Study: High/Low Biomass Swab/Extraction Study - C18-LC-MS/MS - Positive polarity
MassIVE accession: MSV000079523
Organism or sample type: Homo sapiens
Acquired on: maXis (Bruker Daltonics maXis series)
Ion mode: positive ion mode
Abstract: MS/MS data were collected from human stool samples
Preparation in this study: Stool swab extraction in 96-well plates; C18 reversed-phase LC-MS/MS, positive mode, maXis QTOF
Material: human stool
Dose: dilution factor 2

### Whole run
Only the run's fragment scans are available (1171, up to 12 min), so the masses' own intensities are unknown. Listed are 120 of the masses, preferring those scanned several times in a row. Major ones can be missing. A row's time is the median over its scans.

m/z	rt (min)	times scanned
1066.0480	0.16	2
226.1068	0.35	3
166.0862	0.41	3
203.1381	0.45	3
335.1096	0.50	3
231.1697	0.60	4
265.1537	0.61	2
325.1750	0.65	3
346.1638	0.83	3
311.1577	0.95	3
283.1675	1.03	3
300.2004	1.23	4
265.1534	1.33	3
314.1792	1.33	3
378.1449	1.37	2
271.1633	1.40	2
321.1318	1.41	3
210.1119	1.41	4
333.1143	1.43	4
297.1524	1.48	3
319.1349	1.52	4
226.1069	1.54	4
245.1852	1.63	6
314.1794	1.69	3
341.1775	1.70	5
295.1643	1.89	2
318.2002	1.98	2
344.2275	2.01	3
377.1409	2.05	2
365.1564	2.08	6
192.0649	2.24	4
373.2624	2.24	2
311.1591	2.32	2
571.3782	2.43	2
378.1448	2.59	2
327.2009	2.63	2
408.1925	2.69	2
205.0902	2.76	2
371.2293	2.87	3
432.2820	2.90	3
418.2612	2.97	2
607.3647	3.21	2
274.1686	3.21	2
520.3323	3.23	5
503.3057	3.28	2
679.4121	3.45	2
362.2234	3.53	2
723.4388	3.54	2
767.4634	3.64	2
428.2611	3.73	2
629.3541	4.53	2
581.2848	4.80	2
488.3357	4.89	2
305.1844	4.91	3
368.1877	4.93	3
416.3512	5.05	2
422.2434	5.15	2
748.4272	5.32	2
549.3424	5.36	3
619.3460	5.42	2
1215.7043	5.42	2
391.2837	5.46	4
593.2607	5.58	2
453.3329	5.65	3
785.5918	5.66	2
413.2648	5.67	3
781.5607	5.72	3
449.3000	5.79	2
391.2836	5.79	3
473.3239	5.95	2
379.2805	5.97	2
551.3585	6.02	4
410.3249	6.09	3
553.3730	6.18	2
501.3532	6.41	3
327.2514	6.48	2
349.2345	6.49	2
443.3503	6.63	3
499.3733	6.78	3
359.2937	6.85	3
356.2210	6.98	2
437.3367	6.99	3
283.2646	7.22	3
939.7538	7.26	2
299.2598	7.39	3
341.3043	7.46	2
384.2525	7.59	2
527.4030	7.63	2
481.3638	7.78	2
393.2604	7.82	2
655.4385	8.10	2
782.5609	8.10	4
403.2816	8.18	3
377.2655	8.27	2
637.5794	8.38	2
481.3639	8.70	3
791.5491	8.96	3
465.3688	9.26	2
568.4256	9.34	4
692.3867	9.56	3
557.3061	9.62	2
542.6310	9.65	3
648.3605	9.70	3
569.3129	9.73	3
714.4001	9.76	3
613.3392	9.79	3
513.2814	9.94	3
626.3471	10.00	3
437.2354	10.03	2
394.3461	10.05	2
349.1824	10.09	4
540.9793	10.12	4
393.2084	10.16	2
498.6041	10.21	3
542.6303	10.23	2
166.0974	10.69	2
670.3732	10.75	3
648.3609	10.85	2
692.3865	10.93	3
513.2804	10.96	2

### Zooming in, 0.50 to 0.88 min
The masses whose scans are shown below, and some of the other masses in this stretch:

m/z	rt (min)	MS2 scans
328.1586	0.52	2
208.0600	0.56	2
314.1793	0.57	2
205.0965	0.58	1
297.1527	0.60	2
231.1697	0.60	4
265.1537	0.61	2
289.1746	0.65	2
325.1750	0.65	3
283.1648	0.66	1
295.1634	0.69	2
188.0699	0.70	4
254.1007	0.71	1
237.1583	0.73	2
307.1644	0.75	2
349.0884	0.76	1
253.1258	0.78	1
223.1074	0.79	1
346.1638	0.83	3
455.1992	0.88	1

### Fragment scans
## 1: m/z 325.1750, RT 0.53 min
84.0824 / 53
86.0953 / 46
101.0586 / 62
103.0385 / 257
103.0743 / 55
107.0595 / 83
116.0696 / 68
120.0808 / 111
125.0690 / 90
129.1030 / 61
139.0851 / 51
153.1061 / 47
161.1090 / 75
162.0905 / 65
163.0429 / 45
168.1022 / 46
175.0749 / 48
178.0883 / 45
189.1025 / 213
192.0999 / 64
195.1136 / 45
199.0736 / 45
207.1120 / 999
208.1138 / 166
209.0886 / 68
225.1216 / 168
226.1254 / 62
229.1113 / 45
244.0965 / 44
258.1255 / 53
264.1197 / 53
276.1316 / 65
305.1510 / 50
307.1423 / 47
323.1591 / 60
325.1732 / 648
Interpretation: Best ion formula, uncertain: C16H25N2O5+. Estimated probability 0.56.
Assigned peaks:
- 325.1732 C16H25N2O5+ (precursor)
- 244.0965 C14H14NO3+
- 225.1216 C11H17N2O3+
- 207.1120 C11H15N2O2+
- 189.1025 C11H13N2O+
- 175.0749 C11H11O2+
- 168.1022 C9H14NO2+
- 162.0905 C10H12NO+
- 139.0851 C7H11N2O+
- 120.0808 C8H10N+
- 116.0696 C5H10NO2+
- 107.0595 C6H7N2+
- 103.0743 C5H11O2+
- 103.0385 C4H7O3+
- 101.0586 C5H9O2+
- 86.0953 C5H12N+

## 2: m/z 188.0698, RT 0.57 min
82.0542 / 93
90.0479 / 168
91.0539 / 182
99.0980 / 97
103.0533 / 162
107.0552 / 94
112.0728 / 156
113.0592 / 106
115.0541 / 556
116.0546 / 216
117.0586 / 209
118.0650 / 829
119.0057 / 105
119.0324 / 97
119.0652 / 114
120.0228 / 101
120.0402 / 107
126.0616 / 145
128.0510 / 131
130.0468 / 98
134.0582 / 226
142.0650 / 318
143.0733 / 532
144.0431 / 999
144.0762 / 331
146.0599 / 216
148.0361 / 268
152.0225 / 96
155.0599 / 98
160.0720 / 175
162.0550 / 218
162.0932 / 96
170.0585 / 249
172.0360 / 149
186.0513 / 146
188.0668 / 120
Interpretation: The ion is C11H10NO2+. Estimated probability 0.99.
Assigned peaks:
- 170.0585 C11H8NO+ loss of H2O
- 162.0550 C9H8NO2+ loss of C2H2
- 146.0599 C9H8NO+ loss of C2H2O
- 144.0431 C9H6NO+ loss of C2H4O
- 143.0733 C10H9N+•
- 142.0650 C10H8N+ loss of CH2O2
- 118.0650 C8H8N+ loss of C3H2O2
- 115.0541 C9H7+ loss of C2H3NO2
- 103.0533 C8H7+ loss of C3H3NO2
- 91.0539 C7H7+ loss of C4H3NO2

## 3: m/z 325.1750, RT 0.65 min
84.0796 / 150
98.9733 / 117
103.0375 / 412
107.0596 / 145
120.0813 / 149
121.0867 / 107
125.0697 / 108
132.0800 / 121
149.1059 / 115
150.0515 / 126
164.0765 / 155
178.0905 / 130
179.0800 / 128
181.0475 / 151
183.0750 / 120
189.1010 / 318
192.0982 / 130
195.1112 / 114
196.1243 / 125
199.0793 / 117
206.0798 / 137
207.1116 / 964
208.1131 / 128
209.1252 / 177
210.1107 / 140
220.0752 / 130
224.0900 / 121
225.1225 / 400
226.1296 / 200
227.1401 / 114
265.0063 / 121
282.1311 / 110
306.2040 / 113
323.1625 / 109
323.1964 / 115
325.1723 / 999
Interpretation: Fragments with one fitting formula: 132.0800 C9H10N+, 107.0596 C6H7N2+.

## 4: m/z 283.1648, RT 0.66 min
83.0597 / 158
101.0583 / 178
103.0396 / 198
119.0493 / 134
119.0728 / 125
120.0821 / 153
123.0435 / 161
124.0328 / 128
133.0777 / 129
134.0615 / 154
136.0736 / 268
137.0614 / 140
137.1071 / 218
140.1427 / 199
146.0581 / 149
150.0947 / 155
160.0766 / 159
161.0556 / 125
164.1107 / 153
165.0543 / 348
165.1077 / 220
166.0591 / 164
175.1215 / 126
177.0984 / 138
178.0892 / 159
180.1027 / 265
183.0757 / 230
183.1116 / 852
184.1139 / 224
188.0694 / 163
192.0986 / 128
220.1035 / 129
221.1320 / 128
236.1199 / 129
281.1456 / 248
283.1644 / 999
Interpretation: Best ion formula, uncertain: C14H23N2O4+. Another ion of the same compound would help confirm this.

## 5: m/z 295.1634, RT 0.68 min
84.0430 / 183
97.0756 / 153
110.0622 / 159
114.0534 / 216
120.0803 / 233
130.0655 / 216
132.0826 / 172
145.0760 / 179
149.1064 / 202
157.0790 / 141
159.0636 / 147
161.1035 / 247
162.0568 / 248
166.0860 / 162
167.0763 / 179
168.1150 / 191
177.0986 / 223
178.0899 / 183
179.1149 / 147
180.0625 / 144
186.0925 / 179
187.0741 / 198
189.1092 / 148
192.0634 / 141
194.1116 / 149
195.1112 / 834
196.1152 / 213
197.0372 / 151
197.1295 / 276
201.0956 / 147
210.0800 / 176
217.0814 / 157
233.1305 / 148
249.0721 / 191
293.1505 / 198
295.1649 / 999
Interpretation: Mass differences fit C6H10O4 to 149.1064. Fragments with one fitting formula: 149.1064 C9H13N2+, 145.0760 C9H9N2+, 120.0803 C8H10N+, 97.0756 C5H9N2+. Often a marker: 120.0803 (phenylalanine immonium); isomers are possible.

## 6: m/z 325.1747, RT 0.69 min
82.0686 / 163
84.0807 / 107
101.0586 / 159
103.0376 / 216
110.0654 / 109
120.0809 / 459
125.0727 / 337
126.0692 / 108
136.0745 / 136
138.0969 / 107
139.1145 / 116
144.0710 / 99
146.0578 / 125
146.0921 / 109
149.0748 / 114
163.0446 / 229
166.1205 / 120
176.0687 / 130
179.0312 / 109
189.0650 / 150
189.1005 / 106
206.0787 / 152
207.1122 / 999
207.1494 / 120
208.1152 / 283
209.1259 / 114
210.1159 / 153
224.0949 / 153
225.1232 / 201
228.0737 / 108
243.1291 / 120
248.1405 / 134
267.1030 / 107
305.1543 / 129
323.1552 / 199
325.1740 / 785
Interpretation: Fragments with one fitting formula: 120.0809 C8H10N+, 84.0807 C5H10N+. Often a marker: 120.0809 (phenylalanine immonium); isomers are possible.

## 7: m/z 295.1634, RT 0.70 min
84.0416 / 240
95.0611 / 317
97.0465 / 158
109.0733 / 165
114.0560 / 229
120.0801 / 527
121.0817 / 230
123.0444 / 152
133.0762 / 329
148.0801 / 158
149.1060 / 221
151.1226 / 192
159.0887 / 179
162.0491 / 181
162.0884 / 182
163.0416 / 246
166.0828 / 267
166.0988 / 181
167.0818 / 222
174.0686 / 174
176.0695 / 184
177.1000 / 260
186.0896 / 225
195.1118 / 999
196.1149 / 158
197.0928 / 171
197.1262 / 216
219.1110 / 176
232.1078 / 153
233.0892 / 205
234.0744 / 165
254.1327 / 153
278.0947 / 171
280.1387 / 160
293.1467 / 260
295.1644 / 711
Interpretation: Ranked ion formulas (unconfirmed): C15H23N2O4+, score 0.46. Mass differences fit C6H10O4 to 149.1060. Fragments with one fitting formula: 151.1226 C9H15N2+, 149.1060 C9H13N2+, 120.0801 C8H10N+. Often a marker: 120.0801 (phenylalanine immonium); isomers are possible.

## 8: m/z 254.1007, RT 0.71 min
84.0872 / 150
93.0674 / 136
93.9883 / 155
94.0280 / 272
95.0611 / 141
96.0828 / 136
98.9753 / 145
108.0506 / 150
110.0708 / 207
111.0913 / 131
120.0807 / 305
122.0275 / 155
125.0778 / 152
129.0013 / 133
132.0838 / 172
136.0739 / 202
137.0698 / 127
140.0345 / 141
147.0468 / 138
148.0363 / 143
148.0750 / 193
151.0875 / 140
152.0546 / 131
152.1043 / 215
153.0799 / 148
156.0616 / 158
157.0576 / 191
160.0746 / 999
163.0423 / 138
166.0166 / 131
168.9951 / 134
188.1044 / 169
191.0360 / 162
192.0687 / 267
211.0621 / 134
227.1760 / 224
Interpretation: Ranked ion formulas (unconfirmed): C12H16NO5+, score 0.12. Fragments with one fitting formula: 120.0807 C8H10N+, 111.0913 C6H11N2+, 110.0708 C5H8N3+. Often a marker: 120.0807 (phenylalanine immonium), 110.0708 (histidine immonium); isomers are possible.

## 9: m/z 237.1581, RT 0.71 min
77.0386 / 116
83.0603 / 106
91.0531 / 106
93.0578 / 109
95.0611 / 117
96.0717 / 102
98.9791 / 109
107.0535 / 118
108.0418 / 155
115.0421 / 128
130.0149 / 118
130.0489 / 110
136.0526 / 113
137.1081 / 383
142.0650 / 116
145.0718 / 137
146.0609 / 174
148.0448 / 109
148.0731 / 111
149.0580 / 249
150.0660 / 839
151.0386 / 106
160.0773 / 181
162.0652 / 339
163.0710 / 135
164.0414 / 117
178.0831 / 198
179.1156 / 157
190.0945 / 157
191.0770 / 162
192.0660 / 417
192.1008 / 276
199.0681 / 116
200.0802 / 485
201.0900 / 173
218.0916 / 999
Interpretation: Mass differences fit C2H7N to 192.1008. Fragments with one fitting formula: 83.0603 C4H7N2+, 77.0386 C6H5+.

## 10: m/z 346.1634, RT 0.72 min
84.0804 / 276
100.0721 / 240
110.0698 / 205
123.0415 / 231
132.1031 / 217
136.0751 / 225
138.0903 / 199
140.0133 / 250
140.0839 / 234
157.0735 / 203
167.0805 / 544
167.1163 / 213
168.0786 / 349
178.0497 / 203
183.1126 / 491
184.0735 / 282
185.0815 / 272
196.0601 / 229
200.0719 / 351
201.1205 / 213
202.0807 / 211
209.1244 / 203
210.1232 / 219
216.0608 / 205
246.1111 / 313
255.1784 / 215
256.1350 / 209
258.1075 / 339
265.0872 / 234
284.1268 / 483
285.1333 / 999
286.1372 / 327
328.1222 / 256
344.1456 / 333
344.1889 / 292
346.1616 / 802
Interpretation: Best ion formula, uncertain: C19H24NO5+. This scan alone may not settle the call.

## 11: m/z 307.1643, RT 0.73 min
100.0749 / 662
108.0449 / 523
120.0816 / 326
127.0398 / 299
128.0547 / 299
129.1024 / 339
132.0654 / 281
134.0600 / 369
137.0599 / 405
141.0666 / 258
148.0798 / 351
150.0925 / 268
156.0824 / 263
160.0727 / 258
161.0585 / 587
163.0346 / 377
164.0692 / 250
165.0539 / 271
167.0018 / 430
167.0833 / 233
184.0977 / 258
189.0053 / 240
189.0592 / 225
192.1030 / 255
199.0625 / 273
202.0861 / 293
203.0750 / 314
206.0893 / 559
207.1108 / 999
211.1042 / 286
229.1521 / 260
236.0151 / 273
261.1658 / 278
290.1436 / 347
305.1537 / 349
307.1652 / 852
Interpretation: Fragments with one fitting formula: 137.0599 C8H9O2+, 132.0654 C5H10NO3+, 129.1024 C6H13N2O+.

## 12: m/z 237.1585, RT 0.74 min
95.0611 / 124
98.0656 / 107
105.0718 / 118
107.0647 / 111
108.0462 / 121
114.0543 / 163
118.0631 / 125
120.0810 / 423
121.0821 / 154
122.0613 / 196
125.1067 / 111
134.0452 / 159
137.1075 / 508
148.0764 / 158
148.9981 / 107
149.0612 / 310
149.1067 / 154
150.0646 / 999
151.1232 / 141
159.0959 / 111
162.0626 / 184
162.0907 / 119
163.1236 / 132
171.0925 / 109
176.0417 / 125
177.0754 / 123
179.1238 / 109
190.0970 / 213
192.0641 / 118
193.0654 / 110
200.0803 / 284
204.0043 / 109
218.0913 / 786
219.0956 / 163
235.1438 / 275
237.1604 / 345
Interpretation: Fragments with one fitting formula: 149.1067 C9H13N2+, 137.1075 C8H13N2+, 125.1067 C7H13N2+, 120.0810 C8H10N+, 114.0543 C5H8NO2+. Often a marker: 120.0810 (phenylalanine immonium); isomers are possible.

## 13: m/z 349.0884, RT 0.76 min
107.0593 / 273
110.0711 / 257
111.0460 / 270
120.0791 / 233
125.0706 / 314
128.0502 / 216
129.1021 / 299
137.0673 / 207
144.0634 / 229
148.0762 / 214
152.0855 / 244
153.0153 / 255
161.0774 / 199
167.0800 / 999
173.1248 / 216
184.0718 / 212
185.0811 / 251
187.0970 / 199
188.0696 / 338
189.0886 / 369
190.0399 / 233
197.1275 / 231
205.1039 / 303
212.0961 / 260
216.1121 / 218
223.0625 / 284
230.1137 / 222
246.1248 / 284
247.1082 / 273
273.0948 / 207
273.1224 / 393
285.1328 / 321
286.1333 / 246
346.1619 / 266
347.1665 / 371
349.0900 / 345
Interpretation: Fragments with one fitting formula: 129.1021 C6H13N2O+, 125.0706 C6H9N2O+, 107.0593 C6H7N2+.

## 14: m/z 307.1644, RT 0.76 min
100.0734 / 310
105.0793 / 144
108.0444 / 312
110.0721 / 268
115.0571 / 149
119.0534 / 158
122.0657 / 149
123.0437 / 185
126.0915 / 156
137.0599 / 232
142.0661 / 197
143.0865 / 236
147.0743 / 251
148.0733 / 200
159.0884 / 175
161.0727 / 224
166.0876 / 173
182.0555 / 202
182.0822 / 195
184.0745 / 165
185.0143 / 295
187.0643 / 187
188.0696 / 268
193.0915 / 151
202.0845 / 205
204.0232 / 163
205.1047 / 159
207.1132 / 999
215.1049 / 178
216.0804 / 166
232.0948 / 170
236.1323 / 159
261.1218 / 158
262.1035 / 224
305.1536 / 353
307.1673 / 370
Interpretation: Mass differences fit C2H6O to 261.1218. Fragments with one fitting formula: 137.0599 C8H9O2+, 126.0915 C7H12NO+, 123.0437 C7H7O2+, 108.0444 C6H6NO+.

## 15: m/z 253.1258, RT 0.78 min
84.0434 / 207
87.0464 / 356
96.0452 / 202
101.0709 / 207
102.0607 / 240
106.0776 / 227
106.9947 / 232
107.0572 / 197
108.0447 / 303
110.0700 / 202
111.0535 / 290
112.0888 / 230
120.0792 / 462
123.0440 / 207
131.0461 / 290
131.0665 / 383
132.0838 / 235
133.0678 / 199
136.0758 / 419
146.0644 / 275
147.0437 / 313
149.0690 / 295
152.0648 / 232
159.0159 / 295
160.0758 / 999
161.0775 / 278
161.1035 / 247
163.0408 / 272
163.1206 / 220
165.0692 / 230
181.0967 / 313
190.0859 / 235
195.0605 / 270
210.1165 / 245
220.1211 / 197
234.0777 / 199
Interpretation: Fragments with one fitting formula: 123.0440 C7H7O2+, 101.0709 C4H9N2O+, 84.0434 C4H6NO+. Often a marker: 84.0434 (glutamate or glutamine fragment); isomers are possible.

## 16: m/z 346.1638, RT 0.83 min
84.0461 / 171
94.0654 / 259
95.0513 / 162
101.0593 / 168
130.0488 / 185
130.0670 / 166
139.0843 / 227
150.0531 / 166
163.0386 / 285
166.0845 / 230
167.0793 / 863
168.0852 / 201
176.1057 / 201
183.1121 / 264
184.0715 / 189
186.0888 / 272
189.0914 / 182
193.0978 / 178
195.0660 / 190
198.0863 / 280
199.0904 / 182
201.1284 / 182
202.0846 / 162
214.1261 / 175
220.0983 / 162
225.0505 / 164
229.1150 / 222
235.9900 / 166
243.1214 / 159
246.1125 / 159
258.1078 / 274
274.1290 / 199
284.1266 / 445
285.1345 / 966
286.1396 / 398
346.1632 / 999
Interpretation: Best ion formula, uncertain: C19H24NO5+.

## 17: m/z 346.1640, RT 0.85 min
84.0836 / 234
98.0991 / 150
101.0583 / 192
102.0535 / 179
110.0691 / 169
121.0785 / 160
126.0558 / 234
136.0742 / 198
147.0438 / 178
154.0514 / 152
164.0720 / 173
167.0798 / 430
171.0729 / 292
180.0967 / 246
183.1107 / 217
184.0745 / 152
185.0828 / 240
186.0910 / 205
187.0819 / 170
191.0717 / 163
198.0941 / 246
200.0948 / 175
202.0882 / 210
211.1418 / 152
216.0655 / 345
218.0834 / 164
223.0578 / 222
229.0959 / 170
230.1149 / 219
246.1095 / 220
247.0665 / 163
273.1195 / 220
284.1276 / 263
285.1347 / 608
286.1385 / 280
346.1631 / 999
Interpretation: Best ion formula, uncertain: C19H24NO5+.

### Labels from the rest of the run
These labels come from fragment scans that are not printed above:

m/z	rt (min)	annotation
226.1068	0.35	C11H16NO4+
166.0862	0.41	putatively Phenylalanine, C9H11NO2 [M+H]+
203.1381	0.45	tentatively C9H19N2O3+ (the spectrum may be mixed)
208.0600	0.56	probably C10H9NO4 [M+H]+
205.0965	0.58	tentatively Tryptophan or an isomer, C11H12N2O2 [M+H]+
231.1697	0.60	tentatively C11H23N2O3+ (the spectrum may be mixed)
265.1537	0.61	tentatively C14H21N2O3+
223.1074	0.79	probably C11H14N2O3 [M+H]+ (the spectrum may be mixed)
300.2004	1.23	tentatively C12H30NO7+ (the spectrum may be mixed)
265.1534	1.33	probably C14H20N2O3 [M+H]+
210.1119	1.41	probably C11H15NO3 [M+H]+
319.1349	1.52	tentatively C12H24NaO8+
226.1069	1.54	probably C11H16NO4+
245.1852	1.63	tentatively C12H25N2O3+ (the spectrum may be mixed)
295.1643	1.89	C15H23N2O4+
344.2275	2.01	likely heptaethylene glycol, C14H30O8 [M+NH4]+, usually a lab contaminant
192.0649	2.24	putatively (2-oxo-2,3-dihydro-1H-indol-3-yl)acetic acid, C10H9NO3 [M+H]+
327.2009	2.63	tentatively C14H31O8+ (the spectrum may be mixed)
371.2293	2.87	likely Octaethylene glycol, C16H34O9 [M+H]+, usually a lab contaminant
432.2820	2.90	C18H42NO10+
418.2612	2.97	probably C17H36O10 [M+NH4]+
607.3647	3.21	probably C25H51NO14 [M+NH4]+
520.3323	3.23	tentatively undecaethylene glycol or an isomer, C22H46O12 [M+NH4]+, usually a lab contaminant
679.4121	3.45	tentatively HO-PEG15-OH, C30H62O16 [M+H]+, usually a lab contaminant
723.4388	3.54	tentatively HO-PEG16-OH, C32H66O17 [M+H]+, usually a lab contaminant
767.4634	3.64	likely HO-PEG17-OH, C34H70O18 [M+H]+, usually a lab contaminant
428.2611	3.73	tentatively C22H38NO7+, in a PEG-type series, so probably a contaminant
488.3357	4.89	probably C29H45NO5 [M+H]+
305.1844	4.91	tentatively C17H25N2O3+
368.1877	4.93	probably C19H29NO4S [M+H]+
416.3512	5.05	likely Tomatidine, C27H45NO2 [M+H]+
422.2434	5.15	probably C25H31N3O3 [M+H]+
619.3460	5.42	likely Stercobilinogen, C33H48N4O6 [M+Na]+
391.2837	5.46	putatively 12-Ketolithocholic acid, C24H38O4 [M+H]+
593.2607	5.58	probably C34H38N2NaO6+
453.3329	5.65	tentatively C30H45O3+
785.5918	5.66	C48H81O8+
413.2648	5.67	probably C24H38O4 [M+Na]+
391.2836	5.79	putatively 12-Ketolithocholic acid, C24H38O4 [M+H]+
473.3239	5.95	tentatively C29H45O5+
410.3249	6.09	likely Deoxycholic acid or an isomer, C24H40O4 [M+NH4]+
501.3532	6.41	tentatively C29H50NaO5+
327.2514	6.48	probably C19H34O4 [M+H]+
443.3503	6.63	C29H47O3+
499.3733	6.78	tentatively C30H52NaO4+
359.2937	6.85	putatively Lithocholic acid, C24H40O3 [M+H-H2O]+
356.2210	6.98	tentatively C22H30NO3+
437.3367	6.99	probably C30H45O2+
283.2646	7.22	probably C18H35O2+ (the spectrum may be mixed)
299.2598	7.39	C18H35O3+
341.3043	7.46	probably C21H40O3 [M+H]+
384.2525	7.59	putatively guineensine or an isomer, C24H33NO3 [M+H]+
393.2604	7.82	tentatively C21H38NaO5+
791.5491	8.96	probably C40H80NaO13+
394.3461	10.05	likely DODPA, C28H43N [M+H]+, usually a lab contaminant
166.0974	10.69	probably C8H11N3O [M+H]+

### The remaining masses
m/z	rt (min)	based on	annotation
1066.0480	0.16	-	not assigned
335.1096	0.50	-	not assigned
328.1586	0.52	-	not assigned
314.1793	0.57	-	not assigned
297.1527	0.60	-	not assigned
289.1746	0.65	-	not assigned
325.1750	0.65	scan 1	tentatively C16H25N2O5+
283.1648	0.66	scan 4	tentatively C14H23N2O4+
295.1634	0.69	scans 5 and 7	not assigned
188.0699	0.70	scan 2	C11H10NO2+
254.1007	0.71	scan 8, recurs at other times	not assigned (perhaps background, or a peak's tail)
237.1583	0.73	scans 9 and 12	not assigned
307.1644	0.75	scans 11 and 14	not assigned
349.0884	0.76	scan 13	not assigned
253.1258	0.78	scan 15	not assigned
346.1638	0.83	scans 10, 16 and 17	tentatively C19H24NO5+
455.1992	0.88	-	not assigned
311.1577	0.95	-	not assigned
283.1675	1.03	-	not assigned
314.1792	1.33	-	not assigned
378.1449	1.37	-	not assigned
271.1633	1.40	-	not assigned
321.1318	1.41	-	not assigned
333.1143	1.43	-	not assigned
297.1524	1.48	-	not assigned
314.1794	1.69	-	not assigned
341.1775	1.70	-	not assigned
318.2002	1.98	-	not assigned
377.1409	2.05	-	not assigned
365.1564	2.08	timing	probably [M+K]+ of the molecule that gives 344.2275 (likely heptaethylene glycol), usually a lab contaminant
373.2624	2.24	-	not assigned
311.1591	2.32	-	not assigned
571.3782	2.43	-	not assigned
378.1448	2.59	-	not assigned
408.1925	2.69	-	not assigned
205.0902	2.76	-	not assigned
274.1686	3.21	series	likely an ethoxylated polymer, one of a series 44.026 Da apart in neutral mass
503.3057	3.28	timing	probably [M+H]+ of the molecule that gives 520.3323 (tentatively undecaethylene glycol or an isomer), usually a lab contaminant
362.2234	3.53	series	likely an ethoxylated polymer, one of a series 44.026 Da apart in neutral mass
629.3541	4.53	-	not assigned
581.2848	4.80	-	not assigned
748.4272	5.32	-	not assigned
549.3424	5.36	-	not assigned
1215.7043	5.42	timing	probably [2M+Na]+ of the molecule that gives 619.3460 (likely Stercobilinogen)
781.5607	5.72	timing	probably [2M+H]+ of the molecule that gives 391.2836 (putatively 12-Ketolithocholic acid)
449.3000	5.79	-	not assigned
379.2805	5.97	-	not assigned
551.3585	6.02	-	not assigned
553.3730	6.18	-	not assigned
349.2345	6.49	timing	probably [M+Na]+ of the molecule that gives 327.2514 (C19H34O4)
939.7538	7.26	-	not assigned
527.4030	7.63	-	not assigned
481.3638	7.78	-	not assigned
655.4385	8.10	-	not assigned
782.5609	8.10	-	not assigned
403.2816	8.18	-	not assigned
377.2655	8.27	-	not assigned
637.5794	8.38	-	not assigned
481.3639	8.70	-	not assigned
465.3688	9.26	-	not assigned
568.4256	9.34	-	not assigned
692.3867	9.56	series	likely an ethoxylated polymer, one of a series 44.026 Da apart in neutral mass
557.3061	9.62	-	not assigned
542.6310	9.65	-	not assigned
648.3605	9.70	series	likely an ethoxylated polymer, one of a series 44.026 Da apart in neutral mass
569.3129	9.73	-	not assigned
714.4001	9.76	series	likely an ethoxylated polymer, one of a series 44.026 Da apart in neutral mass
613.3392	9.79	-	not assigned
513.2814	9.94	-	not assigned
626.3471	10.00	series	likely an ethoxylated polymer, one of a series 44.026 Da apart in neutral mass
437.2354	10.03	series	likely an ethoxylated polymer, one of a series 44.026 Da apart in neutral mass
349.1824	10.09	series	likely an ethoxylated polymer, one of a series 44.026 Da apart in neutral mass
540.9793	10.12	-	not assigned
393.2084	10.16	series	likely an ethoxylated polymer, one of a series 44.026 Da apart in neutral mass
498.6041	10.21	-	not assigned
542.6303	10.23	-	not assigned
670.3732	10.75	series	likely an ethoxylated polymer, one of a series 44.026 Da apart in neutral mass
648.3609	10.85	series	likely an ethoxylated polymer, one of a series 44.026 Da apart in neutral mass
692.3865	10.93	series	likely an ethoxylated polymer, one of a series 44.026 Da apart in neutral mass
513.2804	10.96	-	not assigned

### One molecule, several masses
- At 2.01 min, 2 masses probably come from one molecule, likely heptaethylene glycol (C14H30O8), usually a lab contaminant: 344.2275 [M+NH4]+ and 365.1564 [M+K]+.
- At 3.23 min, 2 masses probably come from one molecule, tentatively undecaethylene glycol or an isomer (C22H46O12), usually a lab contaminant: 520.3323 [M+NH4]+ and 503.3057 [M+H]+.
- At 5.42 min, 2 masses probably come from one molecule, likely Stercobilinogen (C33H48N4O6): 619.3460 [M+Na]+ and 1215.7043 [2M+Na]+.
- At 5.79 min, 2 masses probably come from one molecule, putatively 12-Ketolithocholic acid (C24H38O4): 391.2836 [M+H]+ and 781.5607 [2M+H]+.
- At 6.48 min, 2 masses probably come from one molecule, C19H34O4: 327.2514 [M+H]+ and 349.2345 [M+Na]+.